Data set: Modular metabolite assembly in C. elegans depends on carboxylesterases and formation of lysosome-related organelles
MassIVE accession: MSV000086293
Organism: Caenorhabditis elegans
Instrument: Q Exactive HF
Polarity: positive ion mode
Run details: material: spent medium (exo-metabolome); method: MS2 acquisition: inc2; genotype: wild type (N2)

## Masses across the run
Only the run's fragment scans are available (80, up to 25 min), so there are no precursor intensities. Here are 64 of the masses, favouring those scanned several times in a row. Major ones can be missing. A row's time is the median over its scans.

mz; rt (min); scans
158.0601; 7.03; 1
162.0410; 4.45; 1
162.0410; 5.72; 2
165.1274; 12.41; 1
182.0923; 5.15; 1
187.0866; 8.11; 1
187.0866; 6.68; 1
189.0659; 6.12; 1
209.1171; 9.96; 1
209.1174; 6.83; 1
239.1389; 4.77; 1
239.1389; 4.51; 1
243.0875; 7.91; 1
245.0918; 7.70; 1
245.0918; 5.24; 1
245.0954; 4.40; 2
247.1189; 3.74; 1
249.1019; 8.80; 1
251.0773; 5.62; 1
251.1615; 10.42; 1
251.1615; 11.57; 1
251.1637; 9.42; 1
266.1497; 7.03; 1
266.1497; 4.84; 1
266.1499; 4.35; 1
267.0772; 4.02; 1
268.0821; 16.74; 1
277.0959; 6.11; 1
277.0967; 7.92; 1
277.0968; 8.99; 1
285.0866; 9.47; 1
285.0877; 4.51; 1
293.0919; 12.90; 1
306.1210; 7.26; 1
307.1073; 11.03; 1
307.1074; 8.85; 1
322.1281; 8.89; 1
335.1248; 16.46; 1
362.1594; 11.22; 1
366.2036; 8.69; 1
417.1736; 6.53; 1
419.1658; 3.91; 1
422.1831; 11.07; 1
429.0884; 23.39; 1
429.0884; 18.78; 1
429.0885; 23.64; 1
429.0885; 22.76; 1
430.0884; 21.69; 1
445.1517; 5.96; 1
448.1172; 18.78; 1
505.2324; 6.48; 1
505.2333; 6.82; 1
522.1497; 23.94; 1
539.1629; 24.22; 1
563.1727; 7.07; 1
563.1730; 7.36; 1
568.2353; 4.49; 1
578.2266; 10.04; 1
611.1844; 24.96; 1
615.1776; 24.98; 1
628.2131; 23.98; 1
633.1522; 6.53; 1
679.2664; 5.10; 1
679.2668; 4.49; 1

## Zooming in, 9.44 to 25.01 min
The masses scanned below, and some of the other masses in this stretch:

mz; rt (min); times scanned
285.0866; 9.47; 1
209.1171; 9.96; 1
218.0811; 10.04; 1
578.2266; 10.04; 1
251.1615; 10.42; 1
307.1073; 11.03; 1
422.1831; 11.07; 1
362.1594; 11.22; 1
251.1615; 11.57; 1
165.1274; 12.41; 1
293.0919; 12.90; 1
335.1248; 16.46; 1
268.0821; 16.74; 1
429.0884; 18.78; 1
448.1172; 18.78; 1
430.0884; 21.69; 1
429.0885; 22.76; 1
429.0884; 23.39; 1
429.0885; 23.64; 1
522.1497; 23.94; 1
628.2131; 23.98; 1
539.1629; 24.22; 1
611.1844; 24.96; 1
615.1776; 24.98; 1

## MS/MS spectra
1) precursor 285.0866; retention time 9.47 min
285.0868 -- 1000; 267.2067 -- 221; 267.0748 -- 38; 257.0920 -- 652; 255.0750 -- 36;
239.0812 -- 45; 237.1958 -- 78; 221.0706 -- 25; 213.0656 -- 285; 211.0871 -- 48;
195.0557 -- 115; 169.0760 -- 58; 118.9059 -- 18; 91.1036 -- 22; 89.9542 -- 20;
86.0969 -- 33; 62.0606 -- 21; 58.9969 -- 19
Ion C15H13N2O4+, likely [M+H]+ of C15H12N2O4; structure open. Confidence 0.95.
Chance of each structure for C15H12N2O4 [M+H]+: O=C(O)c1cc2c([nH]c3ccccc32)c(C(=O)CCO)n1 (in silico) 12%; CC(O)C(=O)c1nc(C(=O)O)cc2c1[nH]c1ccccc12 (in silico) 3%; O=C(CC(O)C(=O)O)c1nccc2c1[nH]c1ccccc12 (in silico) 3%; something else 82%
Peak formulas, by exact mass: 169.0760 C11H9N2+; 195.0557 C12H7N2O+; 211.0871 C13H11N2O+; 213.0656 C12H9N2O2+; 257.0920 C14H13N2O3+; 285.0868 C15H13N2O4+ precursor

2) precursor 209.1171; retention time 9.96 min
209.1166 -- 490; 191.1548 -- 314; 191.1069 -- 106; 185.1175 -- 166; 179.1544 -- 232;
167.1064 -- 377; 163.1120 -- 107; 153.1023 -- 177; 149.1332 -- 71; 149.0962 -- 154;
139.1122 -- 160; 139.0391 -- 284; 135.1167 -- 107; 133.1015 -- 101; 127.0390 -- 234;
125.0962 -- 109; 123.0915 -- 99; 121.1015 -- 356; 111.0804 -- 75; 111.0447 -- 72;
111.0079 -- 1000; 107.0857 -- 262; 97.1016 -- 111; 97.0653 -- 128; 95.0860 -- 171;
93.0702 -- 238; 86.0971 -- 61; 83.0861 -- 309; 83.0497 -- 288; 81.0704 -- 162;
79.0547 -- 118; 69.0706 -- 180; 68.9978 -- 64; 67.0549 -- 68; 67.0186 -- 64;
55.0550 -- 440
Composition C12H17O3+; not identified further. Confidence 1.00.
Peak formulas, by exact mass: 55.0550 C4H7+; 67.0186 C4H3O+; 67.0549 C5H7+; 68.9978 C3HO2+; 69.0706 C5H9+; 79.0547 C6H7+; 81.0704 C6H9+; 83.0497 C5H7O+; 83.0861 C6H11+; 93.0702 C7H9+; 95.0860 C7H11+; 97.0653 C6H9O+; 97.1016 C7H13+; 107.0857 C8H11+; 111.0079 C5H3O3+; 111.0447 C6H7O2+; 111.0804 C7H11O+; 121.1015 C9H13+; 125.0962 C8H13O+; 127.0390 C6H7O3+; 133.1015 C10H13+; 135.1167 C10H15+; 139.0391 C7H7O3+; 139.1122 C9H15O+; 149.0962 C10H13O+; 163.1120 C11H15O+; 167.1064 C10H15O2+; 191.1069 C12H15O2+; 209.1166 C12H17O3+ precursor

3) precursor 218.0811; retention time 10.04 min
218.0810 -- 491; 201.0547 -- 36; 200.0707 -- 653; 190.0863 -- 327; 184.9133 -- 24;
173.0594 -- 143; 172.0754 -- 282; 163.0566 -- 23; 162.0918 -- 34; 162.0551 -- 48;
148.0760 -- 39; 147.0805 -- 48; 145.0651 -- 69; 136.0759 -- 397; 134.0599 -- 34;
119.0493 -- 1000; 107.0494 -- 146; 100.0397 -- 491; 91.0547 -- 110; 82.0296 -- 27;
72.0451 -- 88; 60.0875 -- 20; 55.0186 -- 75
Composition C12H12NO3+; not identified further. Confidence 1.00.
Chance of each structure for C12H13NO4 [M+H-H2O]+: O=C1CCC(=O)N1CC(O)c1ccc(O)cc1 (in silico) 8%; O=C(O)CCC(=O)NC=Cc1ccc(O)cc1 (in silico) 6%; something else 86%
Peak formulas, by exact mass: 55.0186 C3H3O+; 72.0451 C3H6NO+; 91.0547 C7H7+; 100.0397 C4H6NO2+; 107.0494 C7H7O+; 119.0493 C8H7O+; 136.0759 C8H10NO+; 145.0651 C10H9O+; 147.0805 C10H11O+; 162.0551 C9H8NO2+; 172.0754 C11H10NO+; 173.0594 C11H9O2+; 190.0863 C11H12NO2+; 200.0707 C12H10NO2+; 218.0810 C12H12NO3+ precursor

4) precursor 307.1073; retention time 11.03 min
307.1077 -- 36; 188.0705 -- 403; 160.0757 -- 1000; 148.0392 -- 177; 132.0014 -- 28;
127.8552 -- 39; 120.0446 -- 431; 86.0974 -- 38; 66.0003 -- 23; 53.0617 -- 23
Composition C18H15N2O3+; not identified further. Confidence 0.98.
Peak formulas, by exact mass: 120.0446 C7H6NO+; 148.0392 C8H6NO2+; 160.0757 C10H10NO+; 188.0705 C11H10NO2+; 307.1077 C18H15N2O3+ precursor

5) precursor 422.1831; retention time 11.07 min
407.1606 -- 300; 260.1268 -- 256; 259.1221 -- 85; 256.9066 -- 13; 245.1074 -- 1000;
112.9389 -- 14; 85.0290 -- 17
Candidate ion formulas, none certain: C16H35NNaO6P2+, score 0.10.

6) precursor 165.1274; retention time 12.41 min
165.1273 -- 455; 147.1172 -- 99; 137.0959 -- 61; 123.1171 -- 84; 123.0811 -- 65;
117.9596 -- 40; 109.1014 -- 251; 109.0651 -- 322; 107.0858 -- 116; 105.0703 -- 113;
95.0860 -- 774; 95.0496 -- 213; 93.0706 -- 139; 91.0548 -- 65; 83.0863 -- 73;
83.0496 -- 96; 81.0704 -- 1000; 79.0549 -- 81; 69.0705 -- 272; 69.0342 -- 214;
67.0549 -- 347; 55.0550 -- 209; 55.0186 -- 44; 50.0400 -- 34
Composition C11H17O+; not identified further. Confidence 1.00.
Peak formulas, by exact mass: 55.0186 C3H3O+; 55.0550 C4H7+; 67.0549 C5H7+; 69.0342 C4H5O+; 69.0705 C5H9+; 79.0549 C6H7+; 81.0704 C6H9+; 83.0496 C5H7O+; 83.0863 C6H11+; 91.0548 C7H7+; 93.0706 C7H9+; 95.0496 C6H7O+; 95.0860 C7H11+; 105.0703 C8H9+; 107.0858 C8H11+; 109.0651 C7H9O+; 109.1014 C8H13+; 123.0811 C8H11O+; 123.1171 C9H15+; 137.0959 C9H13O+; 147.1172 C11H15+; 165.1273 C11H17O+ precursor

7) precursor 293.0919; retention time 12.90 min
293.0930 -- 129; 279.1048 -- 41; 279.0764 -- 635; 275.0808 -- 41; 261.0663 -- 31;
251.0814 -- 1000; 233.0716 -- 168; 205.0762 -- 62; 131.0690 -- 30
Ion C17H13N2O3+, likely [M+H]+ of C17H12N2O3; structure open. Confidence 0.99.
Chance of each structure for C17H12N2O3 [M+H]+: methyl 1-(furan-3-yl)-9H-pyrido[3,4-b]indole-3-carboxylate, COC(=O)c1cc2c([nH]c3ccccc32)c(-c2ccoc2)n1 38%; methyl 1-(furan-2-yl)-9H-pyrido[3,4-b]indole-3-carboxylate, COC(=O)c1cc2c([nH]c3ccccc32)c(-c2ccco2)n1 21%; something else 41%
Peak formulas, by exact mass: 205.0762 C14H9N2+; 233.0716 C15H9N2O+; 251.0814 C15H11N2O2+; 279.0764 C16H11N2O3+; 293.0930 C17H13N2O3+ precursor

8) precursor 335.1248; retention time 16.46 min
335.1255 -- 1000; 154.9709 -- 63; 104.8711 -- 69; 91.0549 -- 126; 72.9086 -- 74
Ion formula probably C19H20NaO4+.

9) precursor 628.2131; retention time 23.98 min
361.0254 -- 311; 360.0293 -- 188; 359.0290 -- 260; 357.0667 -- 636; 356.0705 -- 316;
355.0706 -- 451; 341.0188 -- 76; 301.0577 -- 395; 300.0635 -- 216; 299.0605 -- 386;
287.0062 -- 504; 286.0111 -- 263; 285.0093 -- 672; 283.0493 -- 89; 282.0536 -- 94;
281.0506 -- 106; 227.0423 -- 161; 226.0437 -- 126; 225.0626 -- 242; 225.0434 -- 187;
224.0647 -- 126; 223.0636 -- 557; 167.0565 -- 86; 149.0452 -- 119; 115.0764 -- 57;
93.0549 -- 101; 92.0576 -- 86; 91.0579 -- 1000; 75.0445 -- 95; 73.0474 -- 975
By mass alone: 167.0565 C6H7N4O2+, 149.0452 C5H9O5+, 93.0549 C3H9O3+, 75.0445 C3H7O2+.

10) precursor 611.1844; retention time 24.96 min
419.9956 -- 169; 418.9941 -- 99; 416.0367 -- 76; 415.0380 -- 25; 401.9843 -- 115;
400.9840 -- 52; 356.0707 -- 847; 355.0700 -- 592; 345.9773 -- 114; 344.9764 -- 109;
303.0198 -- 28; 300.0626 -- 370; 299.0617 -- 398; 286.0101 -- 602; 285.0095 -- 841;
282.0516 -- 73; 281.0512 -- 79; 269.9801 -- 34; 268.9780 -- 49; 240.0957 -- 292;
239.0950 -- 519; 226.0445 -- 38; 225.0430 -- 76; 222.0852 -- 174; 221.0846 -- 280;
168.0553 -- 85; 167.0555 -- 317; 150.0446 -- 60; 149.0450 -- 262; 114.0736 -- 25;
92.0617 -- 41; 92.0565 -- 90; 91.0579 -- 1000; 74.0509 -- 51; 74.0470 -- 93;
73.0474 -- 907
Reads as siloxane background ion. Confidence 0.95.

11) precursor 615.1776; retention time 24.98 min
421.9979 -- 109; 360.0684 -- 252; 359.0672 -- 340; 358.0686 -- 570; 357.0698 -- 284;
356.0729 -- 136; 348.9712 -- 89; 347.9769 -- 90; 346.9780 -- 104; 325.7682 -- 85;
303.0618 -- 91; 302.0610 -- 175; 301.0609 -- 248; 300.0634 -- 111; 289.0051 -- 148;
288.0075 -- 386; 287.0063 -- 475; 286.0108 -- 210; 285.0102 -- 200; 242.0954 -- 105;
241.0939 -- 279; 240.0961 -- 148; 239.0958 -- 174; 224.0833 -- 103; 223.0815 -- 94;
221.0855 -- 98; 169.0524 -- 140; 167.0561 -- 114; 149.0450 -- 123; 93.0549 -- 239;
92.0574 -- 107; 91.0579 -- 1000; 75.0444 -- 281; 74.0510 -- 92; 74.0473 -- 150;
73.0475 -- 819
By mass alone: 149.0450 C5H9O5+, 93.0549 C3H9O3+, 75.0444 C3H7O2+.

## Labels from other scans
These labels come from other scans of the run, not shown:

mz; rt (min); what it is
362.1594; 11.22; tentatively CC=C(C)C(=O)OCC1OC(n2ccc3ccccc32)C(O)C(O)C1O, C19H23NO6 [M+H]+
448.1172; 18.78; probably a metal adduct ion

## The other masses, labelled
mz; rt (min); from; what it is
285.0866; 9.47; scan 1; probably C15H12N2O4 [M+H]+
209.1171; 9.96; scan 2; C12H17O3+
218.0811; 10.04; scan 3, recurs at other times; C12H12NO3+ (perhaps background, or a peak's tail)
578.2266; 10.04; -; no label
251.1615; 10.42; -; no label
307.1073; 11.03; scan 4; C18H15N2O3+
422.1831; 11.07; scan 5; no label
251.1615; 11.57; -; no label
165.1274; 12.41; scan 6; C11H17O+
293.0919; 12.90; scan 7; probably C17H12N2O3 [M+H]+
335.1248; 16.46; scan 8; tentatively C19H20NaO4+
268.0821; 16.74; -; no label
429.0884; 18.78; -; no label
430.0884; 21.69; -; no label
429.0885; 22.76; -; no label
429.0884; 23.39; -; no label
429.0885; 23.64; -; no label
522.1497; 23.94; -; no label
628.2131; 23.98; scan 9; no label
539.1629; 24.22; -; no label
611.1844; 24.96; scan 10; probably a siloxane background ion
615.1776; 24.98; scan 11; no label